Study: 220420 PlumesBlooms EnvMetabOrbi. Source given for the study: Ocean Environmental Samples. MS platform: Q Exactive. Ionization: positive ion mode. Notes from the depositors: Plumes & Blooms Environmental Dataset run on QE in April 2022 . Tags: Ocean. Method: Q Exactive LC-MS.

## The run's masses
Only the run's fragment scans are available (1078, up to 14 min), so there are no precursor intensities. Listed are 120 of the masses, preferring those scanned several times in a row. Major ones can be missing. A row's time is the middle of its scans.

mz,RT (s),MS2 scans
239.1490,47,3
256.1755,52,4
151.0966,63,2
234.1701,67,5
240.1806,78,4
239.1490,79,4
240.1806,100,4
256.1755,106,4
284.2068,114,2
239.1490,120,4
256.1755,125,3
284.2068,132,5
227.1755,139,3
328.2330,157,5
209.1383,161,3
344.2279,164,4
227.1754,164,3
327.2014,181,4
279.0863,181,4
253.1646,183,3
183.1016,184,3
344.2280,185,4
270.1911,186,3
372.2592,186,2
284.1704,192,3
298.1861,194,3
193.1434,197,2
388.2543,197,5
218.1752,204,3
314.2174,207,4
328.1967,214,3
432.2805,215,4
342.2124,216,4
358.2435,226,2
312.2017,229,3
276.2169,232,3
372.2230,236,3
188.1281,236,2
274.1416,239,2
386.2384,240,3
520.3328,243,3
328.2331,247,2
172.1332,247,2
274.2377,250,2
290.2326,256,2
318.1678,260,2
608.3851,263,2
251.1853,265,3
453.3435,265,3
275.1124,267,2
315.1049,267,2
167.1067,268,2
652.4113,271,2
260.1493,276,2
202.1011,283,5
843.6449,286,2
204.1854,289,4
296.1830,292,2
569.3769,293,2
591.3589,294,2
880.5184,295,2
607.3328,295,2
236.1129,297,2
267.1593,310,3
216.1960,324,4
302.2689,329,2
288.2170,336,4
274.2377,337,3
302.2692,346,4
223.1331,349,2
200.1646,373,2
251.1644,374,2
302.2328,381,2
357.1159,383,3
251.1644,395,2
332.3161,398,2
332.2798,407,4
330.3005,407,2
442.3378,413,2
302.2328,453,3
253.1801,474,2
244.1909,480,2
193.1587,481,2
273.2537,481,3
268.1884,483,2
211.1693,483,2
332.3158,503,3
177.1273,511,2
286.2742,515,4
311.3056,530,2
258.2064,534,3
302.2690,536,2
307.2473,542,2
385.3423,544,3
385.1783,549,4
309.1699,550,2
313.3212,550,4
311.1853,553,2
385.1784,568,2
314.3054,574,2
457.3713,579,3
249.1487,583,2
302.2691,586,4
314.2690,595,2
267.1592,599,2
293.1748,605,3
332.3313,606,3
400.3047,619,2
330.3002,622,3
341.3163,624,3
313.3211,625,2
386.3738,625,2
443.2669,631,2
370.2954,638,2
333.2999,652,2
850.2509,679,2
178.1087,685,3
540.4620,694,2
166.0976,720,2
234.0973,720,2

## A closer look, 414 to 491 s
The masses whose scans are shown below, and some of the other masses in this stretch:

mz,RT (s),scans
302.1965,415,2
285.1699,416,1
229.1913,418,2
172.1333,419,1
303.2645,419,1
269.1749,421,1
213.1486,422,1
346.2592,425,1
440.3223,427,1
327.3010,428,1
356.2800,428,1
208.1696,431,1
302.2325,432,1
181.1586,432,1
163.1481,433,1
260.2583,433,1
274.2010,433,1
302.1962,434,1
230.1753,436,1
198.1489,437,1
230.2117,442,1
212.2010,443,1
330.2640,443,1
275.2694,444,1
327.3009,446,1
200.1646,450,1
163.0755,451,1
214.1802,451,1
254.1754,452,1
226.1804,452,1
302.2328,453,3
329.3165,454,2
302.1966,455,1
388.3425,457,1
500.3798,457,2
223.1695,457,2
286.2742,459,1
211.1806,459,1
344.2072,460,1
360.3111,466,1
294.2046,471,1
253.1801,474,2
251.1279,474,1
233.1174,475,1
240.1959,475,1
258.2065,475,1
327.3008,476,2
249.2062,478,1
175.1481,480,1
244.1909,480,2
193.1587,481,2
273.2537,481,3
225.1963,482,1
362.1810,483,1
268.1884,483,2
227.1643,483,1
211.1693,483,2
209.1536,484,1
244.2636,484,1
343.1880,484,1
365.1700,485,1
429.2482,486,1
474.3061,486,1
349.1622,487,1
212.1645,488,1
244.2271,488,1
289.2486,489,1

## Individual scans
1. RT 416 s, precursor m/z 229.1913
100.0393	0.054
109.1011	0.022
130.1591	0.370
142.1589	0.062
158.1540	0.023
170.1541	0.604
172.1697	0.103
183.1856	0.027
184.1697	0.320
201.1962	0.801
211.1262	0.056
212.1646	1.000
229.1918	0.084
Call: Likely formula C12H24N2O2 ([M+H]+, ion C12H25N2O2+). Estimated probability 0.75.
Peak formulas, by exact mass: 229.1918 C12H25N2O2+ (precursor); 212.1646 C12H22NO2+ loss of NH3; 201.1962 C11H25N2O+ loss of CO; 184.1697 C11H22NO+ loss of CH3NO; 172.1697 C10H22NO+ loss of C2H3NO; 170.1541 C10H20NO+ loss of C2H5NO; 142.1589 C9H20N+ loss of C3H5NO2; 130.1591 C8H20N+ loss of C4H5NO2; 100.0393 C4H6NO2+

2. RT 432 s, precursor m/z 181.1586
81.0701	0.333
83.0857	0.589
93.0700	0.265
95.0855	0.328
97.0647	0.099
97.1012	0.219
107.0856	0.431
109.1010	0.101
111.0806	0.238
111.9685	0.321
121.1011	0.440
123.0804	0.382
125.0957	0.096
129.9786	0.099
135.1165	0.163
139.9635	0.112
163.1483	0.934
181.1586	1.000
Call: Composition C12H21O+; not identified further. Estimated probability 1.00.
Peak formulas, by exact mass: 181.1586 C12H21O+ (precursor); 163.1483 C12H19+ loss of H2O; 135.1165 C10H15+ loss of C2H6O; 125.0957 C8H13O+ loss of C4H8; 123.0804 C8H11O+ loss of C4H10; 121.1011 C9H13+ loss of C3H8O; 111.0806 C7H11O+ loss of C5H10; 109.1010 C8H13+ loss of C4H8O; 107.0856 C8H11+ loss of C4H10O; 97.1012 C7H13+ loss of C5H8O; 97.0647 C6H9O+ loss of C6H12; 95.0855 C7H11+ loss of C5H10O; 93.0700 C7H9+ loss of C5H12O; 83.0857 C6H11+ loss of C6H10O; 81.0701 C6H9+

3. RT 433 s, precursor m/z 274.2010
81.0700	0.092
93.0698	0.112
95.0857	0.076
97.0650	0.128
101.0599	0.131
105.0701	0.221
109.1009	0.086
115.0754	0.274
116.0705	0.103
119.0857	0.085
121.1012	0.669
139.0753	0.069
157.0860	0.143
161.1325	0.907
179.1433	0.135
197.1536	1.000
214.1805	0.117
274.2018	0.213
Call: Composition C14H28NO4+; not identified further. Estimated probability 1.00.
Peak formulas, by exact mass: 274.2018 C14H28NO4+ (precursor); 214.1805 C12H24NO2+ loss of C2H4O2; 197.1536 C12H21O2+ loss of C2H7NO2; 179.1433 C12H19O+; 161.1325 C12H17+; 157.0860 C8H13O3+; 139.0753 C8H11O2+; 121.1012 C9H13+; 119.0857 C9H11+; 115.0754 C6H11O2+; 109.1009 C8H13+; 105.0701 C8H9+; 101.0599 C5H9O2+; 97.0650 C6H9O+; 95.0857 C7H11+; 93.0698 C7H9+; 81.0700 C6H9+

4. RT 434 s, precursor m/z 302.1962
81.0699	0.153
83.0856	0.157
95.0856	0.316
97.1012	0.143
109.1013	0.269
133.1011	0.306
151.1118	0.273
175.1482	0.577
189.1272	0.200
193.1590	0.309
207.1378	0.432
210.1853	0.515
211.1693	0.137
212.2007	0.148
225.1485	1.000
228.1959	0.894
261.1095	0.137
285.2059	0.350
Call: Composition C15H28NO5+; not identified further. Estimated probability 0.98.
Peak formulas, by exact mass: 228.1959 C13H26NO2+ loss of C2H2O3; 225.1485 C13H21O3+ loss of C2H7NO2; 212.2007 C13H26NO+ loss of C2H2O4; 211.1693 C13H23O2+ loss of C2H5NO3; 210.1853 C13H24NO+ loss of C2H4O4; 207.1378 C13H19O2+; 193.1590 C13H21O+; 189.1272 C13H17O+; 175.1482 C13H19+; 151.1118 C10H15O+; 133.1011 C10H13+; 109.1013 C8H13+; 97.1012 C7H13+; 95.0856 C7H11+; 83.0856 C6H11+; 81.0699 C6H9+

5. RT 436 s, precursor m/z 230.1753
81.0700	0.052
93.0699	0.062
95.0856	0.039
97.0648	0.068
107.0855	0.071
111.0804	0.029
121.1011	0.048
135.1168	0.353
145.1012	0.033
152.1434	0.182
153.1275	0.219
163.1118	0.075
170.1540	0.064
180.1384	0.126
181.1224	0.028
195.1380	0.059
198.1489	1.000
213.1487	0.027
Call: Likely formula C12H23NO3 ([M+H]+, ion C12H24NO3+). Estimated probability 1.00.
Peak formulas, by exact mass: 198.1489 C11H20NO2+ loss of CH4O; 195.1380 C12H19O2+ loss of H2O + NH3; 180.1384 C11H18NO+; 170.1540 C10H20NO+ loss of C2H4O2; 163.1118 C11H15O+; 153.1275 C10H17O+ loss of C2H7NO2; 152.1434 C10H18N+ loss of C2H6O3; 135.1168 C10H15+; 121.1011 C9H13+; 107.0855 C8H11+; 97.0648 C6H9O+; 93.0699 C7H9+; 81.0700 C6H9+

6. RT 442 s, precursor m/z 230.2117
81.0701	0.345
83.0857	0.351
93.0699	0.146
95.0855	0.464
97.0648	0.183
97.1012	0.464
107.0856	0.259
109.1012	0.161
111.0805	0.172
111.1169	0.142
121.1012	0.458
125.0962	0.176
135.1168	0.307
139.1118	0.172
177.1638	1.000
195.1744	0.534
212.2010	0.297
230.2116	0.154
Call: Composition C13H28NO2+; not identified further. Estimated probability 0.99.
Peak formulas, by exact mass: 230.2116 C13H28NO2+ (precursor); 212.2010 C13H26NO+ loss of H2O; 195.1744 C13H23O+ loss of H2O + NH3; 177.1638 C13H21+ loss of 2 H2O + NH3; 135.1168 C10H15+; 125.0962 C8H13O+; 121.1012 C9H13+; 111.1169 C8H15+; 111.0805 C7H11O+; 109.1012 C8H13+; 107.0856 C8H11+; 97.1012 C7H13+; 97.0648 C6H9O+; 95.0855 C7H11+; 93.0699 C7H9+; 83.0857 C6H11+; 81.0701 C6H9+

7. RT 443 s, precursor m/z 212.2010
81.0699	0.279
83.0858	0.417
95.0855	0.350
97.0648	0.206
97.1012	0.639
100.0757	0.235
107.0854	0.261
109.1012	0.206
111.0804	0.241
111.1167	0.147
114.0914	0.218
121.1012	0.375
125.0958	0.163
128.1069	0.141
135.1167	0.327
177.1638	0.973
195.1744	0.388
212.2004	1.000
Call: Composition C13H26NO+; not identified further. Estimated probability 0.99.
Peak formulas, by exact mass: 212.2004 C13H26NO+ (precursor); 195.1744 C13H23O+ loss of NH3; 177.1638 C13H21+ loss of H2O + NH3; 135.1167 C10H15+; 128.1069 C7H14NO+ loss of C6H12; 125.0958 C8H13O+ loss of C5H13N; 114.0914 C6H12NO+ loss of C7H14; 111.1167 C8H15+; 111.0804 C7H11O+; 109.1012 C8H13+; 107.0854 C8H11+; 100.0757 C5H10NO+; 97.1012 C7H13+; 97.0648 C6H9O+; 95.0855 C7H11+; 83.0858 C6H11+; 81.0699 C6H9+

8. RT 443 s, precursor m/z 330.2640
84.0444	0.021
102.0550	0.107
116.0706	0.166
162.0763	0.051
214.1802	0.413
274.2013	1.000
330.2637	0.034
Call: Likely formula C18H35NO4 ([M+H]+, ion C18H36NO4+). Estimated probability 0.94.
Peak formulas, by exact mass: 330.2637 C18H36NO4+ (precursor); 274.2013 C14H28NO4+ loss of C4H8; 214.1802 C12H24NO2+; 162.0763 C6H12NO4+; 116.0706 C5H10NO2+; 102.0550 C4H8NO2+

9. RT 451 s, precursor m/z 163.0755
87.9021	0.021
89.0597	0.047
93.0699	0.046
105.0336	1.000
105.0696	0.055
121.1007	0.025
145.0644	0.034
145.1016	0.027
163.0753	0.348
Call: Composition C10H11O2+; not identified further. Estimated probability 1.00.
Peak formulas, by exact mass: 163.0753 C10H11O2+ (precursor); 105.0696 C8H9+ loss of C2H2O2; 105.0336 C7H5O+ loss of C3H6O; 93.0699 C7H9+ loss of C3H2O2

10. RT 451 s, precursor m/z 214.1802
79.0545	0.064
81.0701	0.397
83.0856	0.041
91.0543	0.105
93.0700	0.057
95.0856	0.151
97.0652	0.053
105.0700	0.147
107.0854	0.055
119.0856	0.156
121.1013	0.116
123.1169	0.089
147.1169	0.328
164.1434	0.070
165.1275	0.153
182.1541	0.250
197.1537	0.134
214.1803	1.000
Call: Composition C12H24NO2+; not identified further. Estimated probability 1.00.
Peak formulas, by exact mass: 214.1803 C12H24NO2+ (precursor); 197.1537 C12H21O2+ loss of NH3; 182.1541 C11H20NO+ loss of CH4O; 165.1275 C11H17O+; 164.1434 C11H18N+; 147.1169 C11H15+; 123.1169 C9H15+ loss of C3H9NO2; 121.1013 C9H13+; 119.0856 C9H11+; 107.0854 C8H11+; 105.0700 C8H9+; 97.0652 C6H9O+; 95.0856 C7H11+; 93.0700 C7H9+; 91.0543 C7H7+; 83.0856 C6H11+; 81.0701 C6H9+; 79.0545 C6H7+

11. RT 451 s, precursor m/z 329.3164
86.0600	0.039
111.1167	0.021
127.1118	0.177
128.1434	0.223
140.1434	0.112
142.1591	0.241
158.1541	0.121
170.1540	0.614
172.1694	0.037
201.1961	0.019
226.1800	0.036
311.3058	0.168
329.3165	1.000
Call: Composition C19H41N2O2+; not identified further. Estimated probability 0.96.
Peak formulas, by exact mass: 329.3165 C19H41N2O2+ (precursor); 311.3058 C19H39N2O+ loss of H2O; 172.1694 C10H22NO+; 170.1540 C10H20NO+; 158.1541 C9H20NO+; 142.1591 C9H20N+; 140.1434 C9H18N+; 128.1434 C8H18N+; 127.1118 C8H15O+; 86.0600 C4H8NO+

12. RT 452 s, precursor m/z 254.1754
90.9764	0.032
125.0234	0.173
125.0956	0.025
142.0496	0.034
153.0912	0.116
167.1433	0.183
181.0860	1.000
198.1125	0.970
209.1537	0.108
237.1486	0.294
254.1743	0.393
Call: Composition C14H24NO3+; not identified further. Estimated probability 0.99.
Peak formulas, by exact mass: 254.1743 C14H24NO3+ (precursor); 237.1486 C14H21O3+ loss of NH3; 209.1537 C13H21O2+ loss of CH3NO; 198.1125 C10H16NO3+ loss of C4H8; 181.0860 C10H13O3+ loss of C4H11N; 167.1433 C11H19O+ loss of C3H5NO2; 153.0912 C9H13O2+; 125.0234 C6H5O3+

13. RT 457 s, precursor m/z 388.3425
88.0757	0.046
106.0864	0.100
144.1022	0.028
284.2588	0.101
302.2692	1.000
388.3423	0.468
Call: Tentative composition C22H46NO4+. Estimated probability 0.79.
Candidates for C22H45NO4 [M+H]+, with the chance of each: 12-hydroxy-N,N-bis(2-hydroxyethyl)octadecanamide, CCCCCCC(O)CCCCCCCCCCC(=O)N(CCO)CCO (0.18); not listed (0.82)
Peak formulas, by exact mass: 388.3423 C22H46NO4+ (precursor); 302.2692 C17H36NO3+ loss of C5H10O; 284.2588 C17H34NO2+; 106.0864 C4H12NO2+; 88.0757 C4H10NO+

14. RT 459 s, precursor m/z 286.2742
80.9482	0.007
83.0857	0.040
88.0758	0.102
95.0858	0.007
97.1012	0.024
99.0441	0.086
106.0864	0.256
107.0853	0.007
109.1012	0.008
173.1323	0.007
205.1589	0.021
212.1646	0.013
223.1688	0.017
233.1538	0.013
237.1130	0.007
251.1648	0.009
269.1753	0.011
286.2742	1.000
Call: Composition C17H36NO2+; not identified further. Estimated probability 1.00. Class: Fatty Acyls.
Peak formulas, by exact mass: 286.2742 C17H36NO2+ (precursor); 99.0441 C5H7O2+; 97.1012 C7H13+; 83.0857 C6H11+

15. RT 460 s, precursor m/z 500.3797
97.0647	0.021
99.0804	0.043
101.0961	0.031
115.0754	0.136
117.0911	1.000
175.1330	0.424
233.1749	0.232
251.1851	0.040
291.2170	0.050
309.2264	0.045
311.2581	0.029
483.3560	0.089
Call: [M+NH4]+ of C24H50O9, probably PPG (8), CC(O)COC(C)COC(C)COC(C)COC(C)COC(C)COC(C)COC(C)CO. Estimated probability 0.77.
Candidates for C24H50O9 [M+NH4]+, with the chance of each: PPG (8), CC(O)COC(C)COC(C)COC(C)COC(C)COC(C)COC(C)COC(C)CO (0.77); OCCCOCCCOCCCOCCCOCCCOCCCOCCCOCCCO (0.05); CC(O)COC(C)COC(C)COC(C)COCC(C)OCC(C)OCC(C)OCC(C)O (0.04); not listed (0.14)
Peak formulas, by exact mass: 309.2264 C15H33O6+; 233.1749 C12H25O4+; 175.1330 C9H19O3+; 117.0911 C6H13O2+; 115.0754 C6H11O2+; 99.0804 C6H11O+

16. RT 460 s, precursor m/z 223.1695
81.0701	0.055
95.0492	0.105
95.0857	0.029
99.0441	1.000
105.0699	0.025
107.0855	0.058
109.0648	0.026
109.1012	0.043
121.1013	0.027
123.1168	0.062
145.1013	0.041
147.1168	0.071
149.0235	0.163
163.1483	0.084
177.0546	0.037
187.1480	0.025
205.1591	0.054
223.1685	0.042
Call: Composition C14H23O2+; not identified further. Estimated probability 1.00.
Peak formulas, by exact mass: 223.1685 C14H23O2+ (precursor); 205.1591 C14H21O+ loss of H2O; 163.1483 C12H19+ loss of C2H4O2; 147.1168 C11H15+ loss of C3H8O2; 145.1013 C11H13+; 123.1168 C9H15+; 109.1012 C8H13+; 107.0855 C8H11+; 99.0441 C5H7O2+; 95.0492 C6H7O+; 81.0701 C6H9+

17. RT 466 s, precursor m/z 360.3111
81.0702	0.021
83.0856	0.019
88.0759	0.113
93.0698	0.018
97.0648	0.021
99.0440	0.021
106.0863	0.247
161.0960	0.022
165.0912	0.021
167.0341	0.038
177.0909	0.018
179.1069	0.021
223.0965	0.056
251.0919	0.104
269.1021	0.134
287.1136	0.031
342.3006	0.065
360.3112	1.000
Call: Likely formula C20H41NO4 ([M+H]+, ion C20H42NO4+). Estimated probability 0.83.
Candidates for C20H41NO4 [M+H]+, with the chance of each: 16-hydroxy-N,N-bis(2-hydroxyethyl)hexadecanamide, O=C(CCCCCCCCCCCCCCCO)N(CCO)CCO (0.38); not listed (0.62)
Peak formulas, by exact mass: 360.3112 C20H42NO4+ (precursor); 342.3006 C20H40NO3+ loss of H2O; 179.1069 C11H15O2+; 165.0912 C10H13O2+; 161.0960 C11H13O+; 106.0863 C4H12NO2+; 99.0440 C5H7O2+; 97.0648 C6H9O+; 93.0698 C7H9+; 88.0759 C4H10NO+; 83.0856 C6H11+; 81.0702 C6H9+

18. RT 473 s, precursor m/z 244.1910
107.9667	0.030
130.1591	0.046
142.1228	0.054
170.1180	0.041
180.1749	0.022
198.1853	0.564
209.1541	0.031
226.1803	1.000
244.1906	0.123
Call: Tentatively 5-(dibutylamino)-5-oxopentanoic acid, CCCCN(CCCC)C(=O)CCCC(=O)O (C13H25NO3, [M+H]+). Estimated probability 0.52.
Candidates for C13H25NO3 [M+H]+, with the chance of each: 5-(dibutylamino)-5-oxopentanoic acid, CCCCN(CCCC)C(=O)CCCC(=O)O (0.52); 5-[bis(2-methylpropyl)amino]-5-oxopentanoic acid, CC(C)CN(CC(C)C)C(=O)CCCC(=O)O (0.05); not listed (0.43)
Peak formulas, by exact mass: 244.1906 C13H26NO3+ (precursor); 226.1803 C13H24NO2+ loss of H2O; 198.1853 C12H24NO+ loss of CH2O2; 170.1180 C9H16NO2+ loss of C4H10O; 142.1228 C8H16NO+; 130.1591 C8H20N+

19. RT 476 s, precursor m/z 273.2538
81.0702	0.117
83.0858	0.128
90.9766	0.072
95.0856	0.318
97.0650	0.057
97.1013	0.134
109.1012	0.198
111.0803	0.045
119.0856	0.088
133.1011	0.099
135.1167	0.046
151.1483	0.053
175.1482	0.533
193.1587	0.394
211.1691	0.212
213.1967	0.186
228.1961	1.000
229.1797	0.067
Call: Mass differences fit C2H7N to 228.1961. Small ions: 151.1483 C11H19+, 109.1012 C8H13+, 97.1013 C7H13+, 95.0856 C7H11+, 83.0858 C6H11+, 81.0702 C6H9+. Formula candidates: C15H33N2O2+ 0.16. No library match.

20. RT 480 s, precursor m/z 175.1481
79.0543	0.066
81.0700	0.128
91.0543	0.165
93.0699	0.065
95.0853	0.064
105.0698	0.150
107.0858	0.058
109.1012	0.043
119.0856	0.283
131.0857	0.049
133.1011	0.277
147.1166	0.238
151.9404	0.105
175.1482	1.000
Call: Composition C13H19+; not identified further. May be an in-source fragment. Estimated probability 1.00.
Peak formulas, by exact mass: 175.1482 C13H19+ (precursor); 147.1166 C11H15+ loss of C2H4; 133.1011 C10H13+ loss of C3H6; 131.0857 C10H11+ loss of C3H8; 119.0856 C9H11+ loss of C4H8; 109.1012 C8H13+ loss of C5H6; 107.0858 C8H11+ loss of C5H8; 105.0698 C8H9+ loss of C5H10; 95.0853 C7H11+ loss of C6H8; 93.0699 C7H9+ loss of C6H10; 91.0543 C7H7+ loss of C6H12; 81.0700 C6H9+ loss of C7H10; 79.0543 C6H7+ loss of C7H12

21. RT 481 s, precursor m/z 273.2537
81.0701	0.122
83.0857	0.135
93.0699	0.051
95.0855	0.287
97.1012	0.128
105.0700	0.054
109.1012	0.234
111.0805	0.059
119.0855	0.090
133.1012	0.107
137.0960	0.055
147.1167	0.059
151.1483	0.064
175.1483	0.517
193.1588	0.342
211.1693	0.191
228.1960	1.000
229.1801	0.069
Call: Mass differences fit C2H7N to 228.1960. Small ions: 151.1483 C11H19+, 109.1012 C8H13+, 97.1012 C7H13+, 95.0855 C7H11+, 83.0857 C6H11+, 81.0701 C6H9+. Formula candidates: C15H33N2O2+ 0.20. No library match.

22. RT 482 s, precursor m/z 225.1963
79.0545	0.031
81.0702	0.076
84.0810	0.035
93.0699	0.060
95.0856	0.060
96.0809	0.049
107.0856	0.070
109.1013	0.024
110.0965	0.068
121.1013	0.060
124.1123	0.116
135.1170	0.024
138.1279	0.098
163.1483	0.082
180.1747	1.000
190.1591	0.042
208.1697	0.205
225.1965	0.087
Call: Likely formula C13H24N2O ([M+H]+, ion C13H25N2O+). Estimated probability 0.73.
Peak formulas, by exact mass: 225.1965 C13H25N2O+ (precursor); 208.1697 C13H22NO+ loss of NH3; 190.1591 C13H20N+ loss of H2O + NH3; 180.1747 C12H22N+ loss of CH3NO; 163.1483 C12H19+ loss of CH6N2O; 138.1279 C9H16N+ loss of C4H9NO; 124.1123 C8H14N+; 121.1013 C9H13+; 110.0965 C7H12N+; 107.0856 C8H11+; 96.0809 C6H10N+; 95.0856 C7H11+; 93.0699 C7H9+; 81.0702 C6H9+

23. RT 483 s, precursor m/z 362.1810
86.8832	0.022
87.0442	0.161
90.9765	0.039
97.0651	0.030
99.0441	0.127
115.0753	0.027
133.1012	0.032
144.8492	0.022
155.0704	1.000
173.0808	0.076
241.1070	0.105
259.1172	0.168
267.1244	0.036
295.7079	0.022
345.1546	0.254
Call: Tentatively CC1CC(=O)OC(C)CC(=O)OC(C)CC(=O)OC(C)CC(=O)O1 (C16H24O8, [M+NH4]+). Estimated probability 0.59.
Candidates for C16H24O8 [M+NH4]+, with the chance of each: CC1CC(=O)OC(C)CC(=O)OC(C)CC(=O)OC(C)CC(=O)O1 (0.59); not listed (0.41)
Peak formulas, by exact mass: 345.1546 C16H25O8+ loss of NH3; 259.1172 C12H19O6+; 241.1070 C12H17O5+; 173.0808 C8H13O4+; 155.0704 C8H11O3+; 99.0441 C5H7O2+; 87.0442 C4H7O2+

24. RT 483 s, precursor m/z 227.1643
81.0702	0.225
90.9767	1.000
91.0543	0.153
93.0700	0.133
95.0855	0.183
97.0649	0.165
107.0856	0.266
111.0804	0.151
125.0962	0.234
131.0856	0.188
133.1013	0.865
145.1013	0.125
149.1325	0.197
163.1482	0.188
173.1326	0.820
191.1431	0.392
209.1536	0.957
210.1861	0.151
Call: Likely formula C13H22O3 ([M+H]+, ion C13H23O3+). Estimated probability 0.88.
Candidates for C13H22O3 [M+H]+, with the chance of each: tridecane-2,7,12-trione, CC(=O)CCCCC(=O)CCCCC(C)=O (0.21); not listed (0.79)
Peak formulas, by exact mass: 209.1536 C13H21O2+ loss of H2O; 191.1431 C13H19O+ loss of 2 H2O; 173.1326 C13H17+ loss of 3 H2O; 163.1482 C12H19+ loss of CH2O2 + H2O; 149.1325 C11H17+ loss of C2H6O3; 145.1013 C11H13+; 133.1013 C10H13+; 131.0856 C10H11+; 125.0962 C8H13O+; 111.0804 C7H11O+; 107.0856 C8H11+; 97.0649 C6H9O+; 95.0855 C7H11+; 93.0700 C7H9+; 91.0543 C7H7+; 81.0702 C6H9+

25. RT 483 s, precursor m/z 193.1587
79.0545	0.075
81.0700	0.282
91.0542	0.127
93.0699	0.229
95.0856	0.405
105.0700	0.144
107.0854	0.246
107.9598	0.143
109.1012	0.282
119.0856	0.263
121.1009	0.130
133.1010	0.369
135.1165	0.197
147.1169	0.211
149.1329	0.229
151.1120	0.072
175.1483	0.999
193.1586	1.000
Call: Composition C13H21O+; not identified further. Estimated probability 1.00.
Peak formulas, by exact mass: 193.1586 C13H21O+ (precursor); 175.1483 C13H19+ loss of H2O; 151.1120 C10H15O+ loss of C3H6; 149.1329 C11H17+ loss of C2H4O; 147.1169 C11H15+ loss of C2H6O; 135.1165 C10H15+ loss of C3H6O; 133.1010 C10H13+ loss of C3H8O; 121.1009 C9H13+ loss of C4H8O; 119.0856 C9H11+ loss of C4H10O; 109.1012 C8H13+ loss of C5H8O; 107.0854 C8H11+ loss of C5H10O; 105.0700 C8H9+ loss of C5H12O; 95.0856 C7H11+ loss of C6H10O; 93.0699 C7H9+; 91.0542 C7H7+; 81.0700 C6H9+; 79.0545 C6H7+

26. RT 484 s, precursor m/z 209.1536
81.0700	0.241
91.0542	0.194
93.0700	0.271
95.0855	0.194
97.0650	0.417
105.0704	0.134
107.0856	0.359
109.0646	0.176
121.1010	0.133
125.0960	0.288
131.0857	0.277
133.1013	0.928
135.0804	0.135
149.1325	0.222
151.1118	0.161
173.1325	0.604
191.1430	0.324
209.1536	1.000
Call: Comes out with scan 24, and the two masses fit one molecule, C13H22O3, as [M+H]+ there and [M+H-H2O]+ here. That would make the ion C13H21O2+.
Peak formulas, by exact mass: 209.1536 C13H21O2+ (precursor); 191.1430 C13H19O+ loss of H2O; 173.1325 C13H17+ loss of 2 H2O; 151.1118 C10H15O+ loss of C3H6O; 149.1325 C11H17+ loss of C2H4O2; 135.0804 C9H11O+ loss of C4H10O; 133.1013 C10H13+ loss of C3H8O2; 131.0857 C10H11+; 125.0960 C8H13O+ loss of C5H8O; 121.1010 C9H13+ loss of C4H8O2; 109.0646 C7H9O+; 107.0856 C8H11+; 105.0704 C8H9+; 97.0650 C6H9O+; 95.0855 C7H11+; 93.0700 C7H9+; 91.0542 C7H7+; 81.0700 C6H9+

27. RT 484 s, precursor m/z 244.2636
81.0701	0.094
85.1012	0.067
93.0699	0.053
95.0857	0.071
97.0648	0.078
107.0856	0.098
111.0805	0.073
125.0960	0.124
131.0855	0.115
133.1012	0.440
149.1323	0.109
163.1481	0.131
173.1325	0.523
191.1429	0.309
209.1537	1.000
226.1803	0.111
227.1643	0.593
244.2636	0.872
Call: Tentative composition C15H34NO+. This spectrum alone may not be enough to confirm it. Much of the strong signal is not assigned to this ion.

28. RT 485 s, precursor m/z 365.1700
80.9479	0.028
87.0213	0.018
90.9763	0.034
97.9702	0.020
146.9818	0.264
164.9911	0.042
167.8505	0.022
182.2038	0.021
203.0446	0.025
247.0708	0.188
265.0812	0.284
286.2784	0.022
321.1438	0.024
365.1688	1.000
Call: [M+Na]+ of C14H31O7P, probably bis(2-butoxyethyl) 2-hydroxyethyl phosphate, CCCCOCCOP(=O)(OCCO)OCCOCCCC. Estimated probability 0.73.
Candidates for C14H31O7P [M+Na]+, with the chance of each: bis(2-butoxyethyl) 2-hydroxyethyl phosphate, CCCCOCCOP(=O)(OCCO)OCCOCCCC (0.73); not listed (0.27)
Peak formulas, by exact mass: 365.1688 C14H31NaO7P+ (precursor); 321.1438 C12H27NaO6P+ loss of C2H4O; 265.0812 C8H19NaO6P+; 247.0708 C8H17NaO5P+; 203.0446 C6H13NaO4P+; 146.9818 C2H5NaO4P+

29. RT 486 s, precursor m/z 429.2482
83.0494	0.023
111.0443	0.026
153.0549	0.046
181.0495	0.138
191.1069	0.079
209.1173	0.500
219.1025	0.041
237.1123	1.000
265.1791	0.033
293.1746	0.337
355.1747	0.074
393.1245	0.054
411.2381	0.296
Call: Composition C22H37O8+; not identified further. Estimated probability 0.98.
Peak formulas, by exact mass: 411.2381 C22H35O7+ loss of H2O; 355.1747 C18H27O7+ loss of C4H10O; 293.1746 C17H25O4+; 237.1123 C13H17O4+; 219.1025 C13H15O3+; 209.1173 C12H17O3+; 191.1069 C12H15O2+; 181.0495 C9H9O4+; 153.0549 C8H9O3+

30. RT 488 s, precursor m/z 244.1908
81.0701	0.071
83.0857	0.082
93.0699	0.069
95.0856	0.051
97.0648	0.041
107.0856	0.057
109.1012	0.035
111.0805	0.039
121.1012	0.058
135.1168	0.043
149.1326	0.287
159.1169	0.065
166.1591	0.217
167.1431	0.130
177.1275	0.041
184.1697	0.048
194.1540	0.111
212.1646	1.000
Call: Composition C13H26NO3+; not identified further. Estimated probability 1.00.
Peak formulas, by exact mass: 212.1646 C12H22NO2+ loss of CH4O; 194.1540 C12H20NO+; 184.1697 C11H22NO+ loss of C2H4O2; 177.1275 C12H17O+; 167.1431 C11H19O+ loss of C2H7NO2; 166.1591 C11H20N+ loss of C2H6O3; 159.1169 C12H15+; 149.1326 C11H17+; 135.1168 C10H15+; 121.1012 C9H13+; 107.0856 C8H11+; 97.0648 C6H9O+; 95.0856 C7H11+; 93.0699 C7H9+; 83.0857 C6H11+; 81.0701 C6H9+

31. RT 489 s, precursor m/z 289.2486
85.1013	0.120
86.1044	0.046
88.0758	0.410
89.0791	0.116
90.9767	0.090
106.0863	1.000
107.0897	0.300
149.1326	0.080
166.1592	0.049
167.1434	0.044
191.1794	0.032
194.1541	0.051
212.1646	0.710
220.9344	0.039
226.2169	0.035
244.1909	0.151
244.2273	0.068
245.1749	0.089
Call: Mass differences fit C2H7N to 244.1909. Small ions: 106.0863 C4H12NO2+, 88.0758 C4H10NO+, 85.1013 C6H13+. Formula candidates: C15H33N2O3+ 0.30. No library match.

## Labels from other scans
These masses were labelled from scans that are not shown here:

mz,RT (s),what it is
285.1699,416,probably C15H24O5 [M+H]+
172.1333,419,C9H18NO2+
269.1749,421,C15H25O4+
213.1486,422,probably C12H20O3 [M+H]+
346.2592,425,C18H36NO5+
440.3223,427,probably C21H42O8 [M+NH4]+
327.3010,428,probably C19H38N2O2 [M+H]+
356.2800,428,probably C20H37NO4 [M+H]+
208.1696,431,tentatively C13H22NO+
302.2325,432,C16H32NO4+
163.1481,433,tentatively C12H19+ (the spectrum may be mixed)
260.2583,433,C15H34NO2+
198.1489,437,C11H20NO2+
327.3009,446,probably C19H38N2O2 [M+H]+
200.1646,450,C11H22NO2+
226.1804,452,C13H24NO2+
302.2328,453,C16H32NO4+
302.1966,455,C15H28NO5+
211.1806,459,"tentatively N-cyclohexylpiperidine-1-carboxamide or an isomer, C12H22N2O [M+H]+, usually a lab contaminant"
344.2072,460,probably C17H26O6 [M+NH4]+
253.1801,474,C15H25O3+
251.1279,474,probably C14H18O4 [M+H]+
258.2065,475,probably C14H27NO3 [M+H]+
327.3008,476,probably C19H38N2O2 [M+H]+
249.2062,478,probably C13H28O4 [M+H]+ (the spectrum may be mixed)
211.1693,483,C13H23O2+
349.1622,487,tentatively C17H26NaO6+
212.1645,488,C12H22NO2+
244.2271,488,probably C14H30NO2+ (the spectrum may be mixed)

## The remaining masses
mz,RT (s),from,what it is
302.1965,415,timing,probably [M+NH4]+ of the molecule that gives 285.1699 (C15H24O5)
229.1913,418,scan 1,probably C12H24N2O2 [M+H]+
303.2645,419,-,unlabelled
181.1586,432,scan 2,C12H21O+
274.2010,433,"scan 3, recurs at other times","C14H28NO4+ (perhaps background, or a peak's tail)"
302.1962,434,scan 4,C15H28NO5+
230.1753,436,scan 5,probably C12H23NO3 [M+H]+
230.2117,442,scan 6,C13H28NO2+
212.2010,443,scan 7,C13H26NO+
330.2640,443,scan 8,probably C18H35NO4 [M+H]+
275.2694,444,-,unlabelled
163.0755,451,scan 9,C10H11O2+
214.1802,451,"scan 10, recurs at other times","C12H24NO2+ (perhaps background, or a peak's tail)"
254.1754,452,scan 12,C14H24NO3+
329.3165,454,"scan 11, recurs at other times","C19H41N2O2+ (perhaps background, or a peak's tail)"
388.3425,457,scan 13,tentatively C22H46NO4+
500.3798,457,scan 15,"likely PPG (8), C24H50O9 [M+NH4]+, usually a lab contaminant"
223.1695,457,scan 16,C14H23O2+
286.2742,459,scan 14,C17H36NO2+
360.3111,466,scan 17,probably C20H41NO4 [M+H]+
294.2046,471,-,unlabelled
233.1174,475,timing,probably [M+H-H2O]+ of the molecule that gives 251.1279 (C14H18O4)
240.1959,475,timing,probably [M+H-H2O]+ of the molecule that gives 258.2065 (C14H27NO3)
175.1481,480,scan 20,C13H19+
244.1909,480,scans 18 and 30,"tentatively 5-(dibutylamino)-5-oxopentanoic acid, C13H25NO3 [M+H]+"
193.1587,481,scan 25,C13H21O+
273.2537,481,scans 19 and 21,unlabelled
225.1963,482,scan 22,probably C13H24N2O [M+H]+
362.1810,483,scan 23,"tentatively CC1CC(=O)OC(C)CC(=O)OC(C)CC(=O)OC(C)CC(=O)O1, C16H24O8 [M+NH4]+"
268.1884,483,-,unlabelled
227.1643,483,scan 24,probably C13H22O3 [M+H]+
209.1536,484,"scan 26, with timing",probably [M+H-H2O]+ of the molecule that gives 227.1643 (C13H22O3)
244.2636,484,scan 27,tentatively C15H34NO+ (the spectrum may be mixed)
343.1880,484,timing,"probably [M+H]+ of the molecule that gives 365.1700 (likely bis(2-butoxyethyl) 2-hydroxyethyl phosphate), usually a lab contaminant"
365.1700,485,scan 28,"likely bis(2-butoxyethyl) 2-hydroxyethyl phosphate, C14H31O7P [M+Na]+, usually a lab contaminant"
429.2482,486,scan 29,C22H37O8+
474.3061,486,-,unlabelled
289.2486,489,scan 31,unlabelled

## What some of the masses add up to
- At 416 s, 2 masses probably come from one molecule, C15H24O5: 285.1699 [M+H]+ and 302.1965 [M+NH4]+.
- At 474 s, 2 masses probably come from one molecule, C14H18O4: 251.1279 [M+H]+ and 233.1174 [M+H-H2O]+.
- At 475 s, 2 masses probably come from one molecule, C14H27NO3: 258.2065 [M+H]+ and 240.1959 [M+H-H2O]+.
- At 483 s, 2 masses probably come from one molecule, C13H22O3: 227.1643 [M+H]+ and 209.1536 [M+H-H2O]+.
- At 485 s, 2 masses probably come from one molecule, likely bis(2-butoxyethyl) 2-hydroxyethyl phosphate (C14H31O7P), usually a lab contaminant: 365.1700 [M+Na]+ and 343.1880 [M+H]+.